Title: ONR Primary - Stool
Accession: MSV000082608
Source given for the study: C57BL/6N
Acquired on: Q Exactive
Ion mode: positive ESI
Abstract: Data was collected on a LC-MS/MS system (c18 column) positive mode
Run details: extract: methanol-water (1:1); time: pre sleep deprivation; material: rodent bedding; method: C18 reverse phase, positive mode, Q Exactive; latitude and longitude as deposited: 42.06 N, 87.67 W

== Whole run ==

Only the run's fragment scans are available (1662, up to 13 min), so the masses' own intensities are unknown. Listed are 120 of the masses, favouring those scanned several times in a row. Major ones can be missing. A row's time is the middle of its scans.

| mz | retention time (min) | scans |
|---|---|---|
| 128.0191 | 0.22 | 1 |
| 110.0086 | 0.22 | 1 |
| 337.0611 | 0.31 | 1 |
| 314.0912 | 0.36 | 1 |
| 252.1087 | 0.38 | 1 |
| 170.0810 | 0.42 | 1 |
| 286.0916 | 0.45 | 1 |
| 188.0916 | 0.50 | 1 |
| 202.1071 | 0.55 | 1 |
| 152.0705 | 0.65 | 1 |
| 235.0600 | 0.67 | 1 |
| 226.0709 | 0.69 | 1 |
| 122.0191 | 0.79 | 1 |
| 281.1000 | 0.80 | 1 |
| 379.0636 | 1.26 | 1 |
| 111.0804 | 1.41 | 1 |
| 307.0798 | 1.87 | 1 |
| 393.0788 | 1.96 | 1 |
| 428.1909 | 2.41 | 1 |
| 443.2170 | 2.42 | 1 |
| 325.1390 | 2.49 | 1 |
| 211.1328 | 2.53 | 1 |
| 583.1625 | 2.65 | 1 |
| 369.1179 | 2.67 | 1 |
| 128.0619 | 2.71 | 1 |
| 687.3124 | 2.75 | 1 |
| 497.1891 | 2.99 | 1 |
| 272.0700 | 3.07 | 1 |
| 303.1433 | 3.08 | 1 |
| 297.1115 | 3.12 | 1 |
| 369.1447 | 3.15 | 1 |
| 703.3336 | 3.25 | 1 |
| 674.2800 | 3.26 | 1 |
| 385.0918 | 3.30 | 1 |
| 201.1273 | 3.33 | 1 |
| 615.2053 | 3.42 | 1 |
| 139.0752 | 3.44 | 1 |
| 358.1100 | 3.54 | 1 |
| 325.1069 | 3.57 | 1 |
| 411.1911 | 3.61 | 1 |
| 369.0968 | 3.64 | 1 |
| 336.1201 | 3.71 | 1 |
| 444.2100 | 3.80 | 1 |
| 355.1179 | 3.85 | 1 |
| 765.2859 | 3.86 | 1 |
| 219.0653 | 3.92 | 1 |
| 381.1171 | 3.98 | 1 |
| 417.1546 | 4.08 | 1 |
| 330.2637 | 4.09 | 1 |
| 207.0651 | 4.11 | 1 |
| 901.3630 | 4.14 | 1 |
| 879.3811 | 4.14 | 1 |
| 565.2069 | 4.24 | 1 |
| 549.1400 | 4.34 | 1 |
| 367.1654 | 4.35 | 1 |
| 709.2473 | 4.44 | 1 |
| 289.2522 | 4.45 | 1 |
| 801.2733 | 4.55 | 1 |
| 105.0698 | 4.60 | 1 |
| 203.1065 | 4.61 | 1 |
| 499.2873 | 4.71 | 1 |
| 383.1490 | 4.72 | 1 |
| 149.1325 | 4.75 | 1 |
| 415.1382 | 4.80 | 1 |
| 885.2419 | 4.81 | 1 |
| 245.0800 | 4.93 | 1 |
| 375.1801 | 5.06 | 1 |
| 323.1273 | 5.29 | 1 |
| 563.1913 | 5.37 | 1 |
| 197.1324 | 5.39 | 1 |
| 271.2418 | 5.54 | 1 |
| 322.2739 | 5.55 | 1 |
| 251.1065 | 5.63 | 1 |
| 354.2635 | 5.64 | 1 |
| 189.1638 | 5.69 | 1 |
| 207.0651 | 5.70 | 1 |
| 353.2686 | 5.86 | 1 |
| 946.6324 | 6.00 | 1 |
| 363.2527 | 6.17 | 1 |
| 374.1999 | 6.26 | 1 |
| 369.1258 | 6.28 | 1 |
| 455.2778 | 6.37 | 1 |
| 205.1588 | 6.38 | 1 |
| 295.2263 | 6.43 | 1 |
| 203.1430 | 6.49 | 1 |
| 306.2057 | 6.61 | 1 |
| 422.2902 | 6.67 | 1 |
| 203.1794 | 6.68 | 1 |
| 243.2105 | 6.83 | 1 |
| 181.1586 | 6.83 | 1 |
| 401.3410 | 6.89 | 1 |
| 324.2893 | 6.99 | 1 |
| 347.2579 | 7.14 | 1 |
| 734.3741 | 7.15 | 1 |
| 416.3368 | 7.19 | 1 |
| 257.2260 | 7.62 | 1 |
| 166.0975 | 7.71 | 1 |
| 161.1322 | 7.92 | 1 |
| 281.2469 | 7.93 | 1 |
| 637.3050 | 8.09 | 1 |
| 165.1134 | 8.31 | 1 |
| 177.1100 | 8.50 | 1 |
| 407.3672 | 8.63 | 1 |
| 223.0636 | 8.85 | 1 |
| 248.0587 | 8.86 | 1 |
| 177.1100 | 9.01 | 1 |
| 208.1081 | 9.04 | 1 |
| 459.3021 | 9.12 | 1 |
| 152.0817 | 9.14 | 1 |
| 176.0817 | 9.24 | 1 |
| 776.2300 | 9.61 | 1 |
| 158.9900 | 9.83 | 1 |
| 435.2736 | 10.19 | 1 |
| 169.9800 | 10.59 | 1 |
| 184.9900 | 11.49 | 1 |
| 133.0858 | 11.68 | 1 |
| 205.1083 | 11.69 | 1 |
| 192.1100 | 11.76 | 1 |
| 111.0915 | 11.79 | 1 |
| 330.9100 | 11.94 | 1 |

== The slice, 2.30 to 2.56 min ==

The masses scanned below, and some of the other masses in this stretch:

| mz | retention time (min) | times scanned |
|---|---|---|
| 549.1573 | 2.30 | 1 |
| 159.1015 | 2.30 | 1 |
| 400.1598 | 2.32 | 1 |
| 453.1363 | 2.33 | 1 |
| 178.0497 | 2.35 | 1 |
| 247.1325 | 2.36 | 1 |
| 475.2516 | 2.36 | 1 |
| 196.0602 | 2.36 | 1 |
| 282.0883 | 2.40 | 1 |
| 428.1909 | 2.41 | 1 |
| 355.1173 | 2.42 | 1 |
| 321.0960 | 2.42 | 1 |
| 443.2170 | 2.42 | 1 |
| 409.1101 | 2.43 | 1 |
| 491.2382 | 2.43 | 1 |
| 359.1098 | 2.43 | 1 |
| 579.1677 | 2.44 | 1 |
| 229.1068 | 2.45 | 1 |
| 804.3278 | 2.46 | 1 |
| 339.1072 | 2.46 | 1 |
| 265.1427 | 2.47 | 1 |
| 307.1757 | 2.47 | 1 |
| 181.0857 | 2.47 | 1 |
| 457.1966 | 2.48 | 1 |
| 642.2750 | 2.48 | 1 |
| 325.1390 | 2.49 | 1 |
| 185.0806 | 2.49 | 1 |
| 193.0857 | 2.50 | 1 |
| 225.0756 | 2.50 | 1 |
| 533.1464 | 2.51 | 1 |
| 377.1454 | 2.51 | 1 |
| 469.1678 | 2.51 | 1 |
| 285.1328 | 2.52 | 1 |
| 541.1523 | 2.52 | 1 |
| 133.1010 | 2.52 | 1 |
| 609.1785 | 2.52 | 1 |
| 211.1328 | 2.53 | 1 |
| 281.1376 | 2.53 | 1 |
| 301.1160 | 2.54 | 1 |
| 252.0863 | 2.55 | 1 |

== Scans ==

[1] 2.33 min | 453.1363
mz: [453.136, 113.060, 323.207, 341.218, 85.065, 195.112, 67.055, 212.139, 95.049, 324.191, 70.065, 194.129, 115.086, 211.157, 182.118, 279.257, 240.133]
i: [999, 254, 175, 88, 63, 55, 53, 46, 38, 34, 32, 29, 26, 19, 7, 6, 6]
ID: By mass alone: 115.086 C5H11N2O+, 113.060 C6H9O2+, 95.049 C6H7O+, 85.065 C5H9O+, 70.065 C4H8N+, 67.055 C5H7+. Formula: undetermined. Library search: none.

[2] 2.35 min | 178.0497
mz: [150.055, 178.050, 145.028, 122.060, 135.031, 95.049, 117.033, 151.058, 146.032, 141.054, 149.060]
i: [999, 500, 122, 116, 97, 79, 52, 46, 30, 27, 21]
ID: The ion is C9H8NO3+.
Fragment ions: 178.050 C9H8NO3+ (precursor) | 150.055 C8H8NO2+ (loss of CO) | 122.060 C7H8NO+ (loss of C2O2) | 117.033 C8H5O+ (loss of CH3NO2) | 95.049 C6H7O+ (loss of C3HNO2)

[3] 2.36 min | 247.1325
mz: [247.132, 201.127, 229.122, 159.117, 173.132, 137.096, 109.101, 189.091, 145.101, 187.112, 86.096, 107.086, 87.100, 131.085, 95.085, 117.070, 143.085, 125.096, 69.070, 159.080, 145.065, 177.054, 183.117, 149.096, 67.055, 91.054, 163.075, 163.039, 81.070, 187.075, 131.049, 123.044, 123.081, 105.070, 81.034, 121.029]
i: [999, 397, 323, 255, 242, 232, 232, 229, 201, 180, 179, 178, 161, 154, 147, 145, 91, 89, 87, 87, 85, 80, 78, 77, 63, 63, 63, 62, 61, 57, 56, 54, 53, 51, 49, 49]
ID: Losses from the precursor: H2O to 229.122, CH2O2 to 201.127, C2H4O2 to 187.112, C2H2O3 to 173.132. By mass alone: 173.132 C13H17+, 159.117 C12H15+, 159.080 C11H11O+, 149.096 C10H13O+, 145.101 C11H13+, 143.085 C11H11+, 137.096 C9H13O+, 131.085 C10H11+, 125.096 C8H13O+, 123.081 C8H11O+, 123.044 C7H7O2+, 117.070 C9H9+, 109.101 C8H13+, 107.086 C8H11+, 105.070 C8H9+, 95.085 C7H11+, 91.054 C7H7+, 86.096 C5H12N+, 81.070 C6H9+, 81.034 C5H5O+, 69.070 C5H9+, 67.055 C5H7+. Possible markers: 91.054 (benzyl or tropylium), 86.096 (leucine or isoleucine immonium). Formula: undetermined. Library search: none.

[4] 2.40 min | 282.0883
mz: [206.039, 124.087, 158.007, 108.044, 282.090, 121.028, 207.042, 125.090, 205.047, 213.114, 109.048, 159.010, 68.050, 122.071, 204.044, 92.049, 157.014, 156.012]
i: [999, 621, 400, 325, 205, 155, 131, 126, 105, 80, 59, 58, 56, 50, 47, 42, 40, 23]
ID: By mass alone: 124.087 C6H10N3+, 108.044 C6H6NO+, 68.050 C4H6N+. Formula: undetermined. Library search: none.

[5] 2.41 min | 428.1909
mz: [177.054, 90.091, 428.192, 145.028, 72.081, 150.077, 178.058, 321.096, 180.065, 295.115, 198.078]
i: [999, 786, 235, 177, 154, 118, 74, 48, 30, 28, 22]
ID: By mass alone: 150.077 C6H8N5+, 90.091 C4H12NO+, 72.081 C4H10N+. Formula: undetermined. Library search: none.

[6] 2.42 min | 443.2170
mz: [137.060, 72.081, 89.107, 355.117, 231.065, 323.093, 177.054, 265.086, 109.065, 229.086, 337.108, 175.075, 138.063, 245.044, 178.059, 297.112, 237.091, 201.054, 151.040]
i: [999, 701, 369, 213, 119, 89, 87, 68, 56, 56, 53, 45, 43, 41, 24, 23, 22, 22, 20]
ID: The ion is C24H31N2O6+.
Fragment ions: 355.117 C20H19O6+ (loss of C4H12N2) | 265.086 C17H13O3+ (loss of C7H18N2O3) | 245.044 C13H9O5+ (loss of C11H22N2O) | 231.065 C13H11O4+ | 229.086 C14H13O3+ | 177.054 C10H9O3+ | 175.075 C11H11O2+ | 137.060 C8H9O2+ | 109.065 C7H9O+ | 89.107 C4H13N2+ | 72.081 C4H10N+

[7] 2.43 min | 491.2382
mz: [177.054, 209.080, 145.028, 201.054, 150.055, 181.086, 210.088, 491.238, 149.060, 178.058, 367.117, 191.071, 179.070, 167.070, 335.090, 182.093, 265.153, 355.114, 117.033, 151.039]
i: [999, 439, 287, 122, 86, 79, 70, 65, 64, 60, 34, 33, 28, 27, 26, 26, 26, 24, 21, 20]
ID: Tentative formulas, best first: C25H35N2O8+ 0.50. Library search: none.

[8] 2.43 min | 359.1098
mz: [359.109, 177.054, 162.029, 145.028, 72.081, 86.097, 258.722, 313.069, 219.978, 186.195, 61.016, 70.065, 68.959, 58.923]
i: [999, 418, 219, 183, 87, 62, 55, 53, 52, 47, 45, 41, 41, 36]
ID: Losses from the precursor: C2H6O to 313.069. By mass alone: 86.097 C5H12N+, 72.081 C4H10N+, 70.065 C4H8N+. Formula: undetermined. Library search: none.

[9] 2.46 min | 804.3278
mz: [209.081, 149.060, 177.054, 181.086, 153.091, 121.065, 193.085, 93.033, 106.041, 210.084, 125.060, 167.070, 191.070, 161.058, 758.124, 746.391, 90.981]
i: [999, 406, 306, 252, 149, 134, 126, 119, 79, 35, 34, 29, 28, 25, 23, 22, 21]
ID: By mass alone: 121.065 C8H9O+, 93.033 C6H5O+. Formula: undetermined. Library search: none.

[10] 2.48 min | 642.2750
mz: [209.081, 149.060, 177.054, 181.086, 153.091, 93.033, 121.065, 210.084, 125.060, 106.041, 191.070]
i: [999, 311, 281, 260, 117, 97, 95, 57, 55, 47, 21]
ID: Likely formula C30H40O14 ([M+NH4]+, ion C30H44NO14+).
Fragment ions: 209.081 C11H13O4+ | 181.086 C10H13O3+ | 177.054 C10H9O3+ | 153.091 C9H13O2+ | 149.060 C9H9O2+ | 125.060 C7H9O2+ | 121.065 C8H9O+ | 93.033 C6H5O+

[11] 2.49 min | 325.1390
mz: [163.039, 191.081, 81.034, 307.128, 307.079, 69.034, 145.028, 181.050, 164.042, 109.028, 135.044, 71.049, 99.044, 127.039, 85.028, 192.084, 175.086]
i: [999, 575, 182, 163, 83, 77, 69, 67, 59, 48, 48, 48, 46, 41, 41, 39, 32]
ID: Likely Quinoxalinedione + 2Methyl +, Cc1cc2[nH]c(=O)c(=O)n(CC(O)C(O)C(O)CO)c2cc1C (C15H20N2O6, [M+H]+). Likely class: Diazanaphthalenes.
Fragment ions: 307.128 C15H19N2O5+ (loss of H2O) | 191.081 C10H11N2O2+ (loss of C5H10O4) | 181.050 C9H9O4+ (loss of C6H12N2O2) | 163.039 C9H7O3+ (loss of C6H14N2O3) | 145.028 C9H5O2+ (loss of C6H16N2O4) | 135.044 C8H7O2+ (loss of C7H14N2O4) | 127.039 C6H7O3+ (loss of C9H14N2O3) | 109.028 C6H5O2+ | 99.044 C5H7O2+ | 85.028 C4H5O2+ | 81.034 C5H5O+ | 71.049 C4H7O+ | 69.034 C4H5O+
Possible structures for C15H20N2O6 [M+H]+ (probability): Quinoxalinedione + 2Methyl +, Cc1cc2[nH]c(=O)c(=O)n(CC(O)C(O)C(O)CO)c2cc1C, p=76% | none of these, p=24%

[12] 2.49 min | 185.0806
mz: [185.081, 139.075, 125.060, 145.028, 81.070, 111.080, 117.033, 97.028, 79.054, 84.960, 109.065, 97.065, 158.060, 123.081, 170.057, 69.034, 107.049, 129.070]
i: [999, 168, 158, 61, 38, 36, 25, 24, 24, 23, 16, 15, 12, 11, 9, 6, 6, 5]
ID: Likely formula C9H12O4 ([M+H]+, ion C9H13O4+).
Fragment ions: 185.081 C9H13O4+ (precursor) | 139.075 C8H11O2+ (loss of CH2O2) | 125.060 C7H9O2+ (loss of C2H4O2) | 123.081 C8H11O+ (loss of CH2O3) | 117.033 C8H5O+ | 111.080 C7H11O+ (loss of C2H2O3) | 109.065 C7H9O+ (loss of C2H4O3) | 97.065 C6H9O+ (loss of C3H4O3) | 97.028 C5H5O2+ (loss of C4H8O2) | 81.070 C6H9+ (loss of C3H4O4) | 79.054 C6H7+ (loss of C3H6O4)
Possible structures for C9H12O4 [M+H]+ (probability): COc1c(C)c(CO)oc(=O)c1C (in silico), p=14% | none of these, p=86%

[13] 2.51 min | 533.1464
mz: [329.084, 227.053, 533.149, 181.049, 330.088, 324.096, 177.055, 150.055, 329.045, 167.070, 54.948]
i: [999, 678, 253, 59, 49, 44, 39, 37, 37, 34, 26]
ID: Likely formula C20H30O15 ([M+Na]+, ion C20H30NaO15+). Likely class: Carboxylic acids and derivatives.
Fragment ions: 533.149 C20H30NaO15+ (precursor) | 329.084 C12H18NaO9+ | 227.053 C8H12NaO6+ | 181.049 C9H9O4+
Possible structures for C20H30O15 [M+Na]+ (probability): CC(=O)OCC1OC(OC2(COC(C)=O)OC(CO)C(O)C2O)C(OC(C)=O)C(O)C1OC(C)=O, p=6% | CC(=O)OCC1OC(OC2(COC(C)=O)OC(CO)C(O)C2O)C(OC(C)=O)C(OC(C)=O)C1O, p=5% | none of these, p=89%

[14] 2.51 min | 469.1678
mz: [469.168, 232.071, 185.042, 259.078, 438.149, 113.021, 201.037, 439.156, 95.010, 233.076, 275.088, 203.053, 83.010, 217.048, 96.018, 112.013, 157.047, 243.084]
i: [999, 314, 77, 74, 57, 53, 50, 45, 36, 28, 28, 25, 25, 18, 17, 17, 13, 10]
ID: Tentatively COc1cc(C=CCO)cc(OC)c1OC(CO)COC1OC(CO)C(O)C(O)C1O or a related isomer (C20H30O11, [M+Na]+). Likely class: Organooxygen compounds.
Fragment ions: 469.168 C20H30NaO11+ (precursor) | 439.156 C19H28NaO10+ (loss of CH2O) | 438.149 C19H27NaO10+• | 275.088 C13H16NaO5+ (loss of C7H14O6) | 259.078 C9H16NaO7+ | 232.071 C11H13NaO4+• | 217.048 C10H10NaO4+ | 203.053 C6H12NaO6+ | 201.037 C6H10NaO6+ | 185.042 C6H10NaO5+ | 157.047 C5H10NaO4+ | 113.021 C3H6NaO3+ | 95.010 C3H4NaO2+ | 83.010 C2H4NaO2+

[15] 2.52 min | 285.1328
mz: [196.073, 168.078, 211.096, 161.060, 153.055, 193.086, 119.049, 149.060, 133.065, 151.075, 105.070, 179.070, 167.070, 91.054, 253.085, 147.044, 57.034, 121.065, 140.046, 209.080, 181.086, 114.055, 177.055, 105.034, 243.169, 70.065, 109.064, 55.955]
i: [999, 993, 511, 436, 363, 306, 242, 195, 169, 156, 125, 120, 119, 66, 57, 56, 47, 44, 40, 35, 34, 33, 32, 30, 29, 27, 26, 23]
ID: Likely formula C14H20O6 ([M+H]+, ion C14H21O6+).
Fragment ions: 211.096 C11H15O4+ (loss of C3H6O2) | 196.073 C10H12O4+• | 193.086 C11H13O3+ (loss of C3H8O3) | 179.070 C10H11O3+ (loss of C4H10O3) | 168.078 C9H12O3+• | 167.070 C9H11O3+ (loss of C5H10O3) | 153.055 C8H9O3+ (loss of C6H12O3) | 151.075 C9H11O2+ (loss of C5H10O4) | 149.060 C9H9O2+ (loss of C5H12O4) | 147.044 C9H7O2+ | 133.065 C9H9O+ (loss of C5H12O5) | 121.065 C8H9O+ (loss of C6H12O5) | 119.049 C8H7O+ (loss of C6H14O5) | 105.070 C8H9+ (loss of C6H12O6) | 91.054 C7H7+ (loss of C7H14O6) | 57.034 C3H5O+

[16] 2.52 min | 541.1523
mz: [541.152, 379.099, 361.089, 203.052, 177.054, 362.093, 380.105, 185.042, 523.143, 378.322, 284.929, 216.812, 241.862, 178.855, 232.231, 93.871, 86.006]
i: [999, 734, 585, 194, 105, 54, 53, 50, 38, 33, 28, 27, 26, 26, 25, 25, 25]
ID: Likely Sibiricose A5, COc1cc(C=CC(=O)OC2C(O)C(CO)OC2(CO)OC2OC(CO)C(O)C(O)C2O)ccc1O or a close isomer (C22H30O14, [M+Na]+). Likely class: Cinnamic acids and derivatives.
Fragment ions: 541.152 C22H30NaO14+ (precursor) | 523.143 C22H28NaO13+ (loss of H2O) | 379.099 C16H20NaO9+ (loss of C6H10O5) | 361.089 C16H18NaO8+ (loss of C6H12O6) | 203.052 C6H12NaO6+ | 185.042 C6H10NaO5+ | 177.054 C10H9O3+
Possible structures for C22H30O14 [M+Na]+ (probability): Sibiricose A5, COc1cc(C=CC(=O)OC2C(O)C(CO)OC2(CO)OC2OC(CO)C(O)C(O)C2O)ccc1O, p=7% | COc1cc(C=CC(=O)OCC2OC(CO)(OC3OC(CO)C(O)C(O)C3O)C(O)C2O)ccc1O, p=4% | none of these, p=89%

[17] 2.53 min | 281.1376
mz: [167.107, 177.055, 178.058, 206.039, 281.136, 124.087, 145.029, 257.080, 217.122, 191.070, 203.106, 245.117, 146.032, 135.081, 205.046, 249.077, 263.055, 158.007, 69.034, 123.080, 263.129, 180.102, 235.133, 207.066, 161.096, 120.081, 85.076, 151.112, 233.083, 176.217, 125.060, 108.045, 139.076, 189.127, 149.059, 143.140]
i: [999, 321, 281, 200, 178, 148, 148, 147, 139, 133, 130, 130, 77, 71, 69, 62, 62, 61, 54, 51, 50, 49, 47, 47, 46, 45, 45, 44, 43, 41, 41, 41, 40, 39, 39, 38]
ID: Tentative composition C15H21O5+.
Fragment ions: 281.136 C15H21O5+ (precursor) | 263.129 C15H19O4+ (loss of H2O) | 245.117 C15H17O3+ (loss of 2 H2O) | 235.133 C14H19O3+ (loss of CH2O2) | 217.122 C14H17O2+ (loss of CH2O2 + H2O) | 207.066 C11H11O4+ (loss of C4H10O) | 203.106 C13H15O2+ (loss of C2H6O3) | 191.070 C11H11O3+ (loss of C4H10O2) | 177.055 C10H9O3+ (loss of C5H12O2) | 167.107 C10H15O2+ (loss of C5H6O3) | 161.096 C11H13O+ (loss of C4H8O4) | 151.112 C10H15O+ (loss of C5H6O4) | 145.029 C9H5O2+ | 135.081 C9H11O+ (loss of C6H10O4) | 125.060 C7H9O2+ (loss of C8H12O3) | 123.080 C8H11O+ (loss of C7H10O4) | 69.034 C4H5O+

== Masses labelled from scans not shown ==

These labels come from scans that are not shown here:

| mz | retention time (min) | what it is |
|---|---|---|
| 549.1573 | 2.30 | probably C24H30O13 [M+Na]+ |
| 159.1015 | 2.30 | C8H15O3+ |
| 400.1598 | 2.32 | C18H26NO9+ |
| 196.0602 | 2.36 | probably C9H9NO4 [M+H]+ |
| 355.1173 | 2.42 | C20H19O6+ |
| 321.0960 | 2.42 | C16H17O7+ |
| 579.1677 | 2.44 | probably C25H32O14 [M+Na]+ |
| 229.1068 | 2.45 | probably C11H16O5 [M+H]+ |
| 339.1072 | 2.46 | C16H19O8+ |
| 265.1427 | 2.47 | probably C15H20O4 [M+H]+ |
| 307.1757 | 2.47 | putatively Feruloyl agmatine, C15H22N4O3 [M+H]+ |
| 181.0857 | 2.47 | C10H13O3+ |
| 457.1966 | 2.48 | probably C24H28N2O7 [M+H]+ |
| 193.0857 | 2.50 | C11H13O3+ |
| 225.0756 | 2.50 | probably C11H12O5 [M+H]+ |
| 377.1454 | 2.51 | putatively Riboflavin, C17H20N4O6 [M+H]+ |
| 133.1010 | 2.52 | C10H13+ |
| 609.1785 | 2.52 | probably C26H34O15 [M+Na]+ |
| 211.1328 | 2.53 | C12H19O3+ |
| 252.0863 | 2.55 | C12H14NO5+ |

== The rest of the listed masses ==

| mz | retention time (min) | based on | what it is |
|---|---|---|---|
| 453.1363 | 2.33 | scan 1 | unassigned |
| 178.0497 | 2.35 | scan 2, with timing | probably [M+H-H2O]+ of the molecule that gives 196.0602 (C9H9NO4) |
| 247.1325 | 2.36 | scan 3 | unassigned |
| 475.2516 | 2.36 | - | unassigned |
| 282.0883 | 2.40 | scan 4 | unassigned |
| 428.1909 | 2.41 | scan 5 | unassigned |
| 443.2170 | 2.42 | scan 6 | C24H31N2O6+ |
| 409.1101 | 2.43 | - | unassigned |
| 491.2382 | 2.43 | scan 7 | unassigned |
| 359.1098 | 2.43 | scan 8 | unassigned |
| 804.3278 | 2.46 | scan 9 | unassigned |
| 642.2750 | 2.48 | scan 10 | probably C30H40O14 [M+NH4]+ |
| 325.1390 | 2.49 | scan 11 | likely Quinoxalinedione + 2Methyl +, C15H20N2O6 [M+H]+ |
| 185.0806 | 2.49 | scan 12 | probably C9H12O4 [M+H]+ |
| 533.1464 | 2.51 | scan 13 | probably C20H30O15 [M+Na]+ |
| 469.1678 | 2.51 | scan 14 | tentatively COc1cc(C=CCO)cc(OC)c1OC(CO)COC1OC(CO)C(O)C(O)C1O or an isomer, C20H30O11 [M+Na]+ |
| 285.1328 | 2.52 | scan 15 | probably C14H20O6 [M+H]+ |
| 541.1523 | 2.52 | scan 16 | likely Sibiricose A5 or an isomer, C22H30O14 [M+Na]+ |
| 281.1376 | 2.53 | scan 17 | tentatively C15H21O5+ |
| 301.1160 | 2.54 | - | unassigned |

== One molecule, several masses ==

- At 2.36 min, 2 masses probably come from one molecule, C9H9NO4: 196.0602 [M+H]+ and 178.0497 [M+H-H2O]+.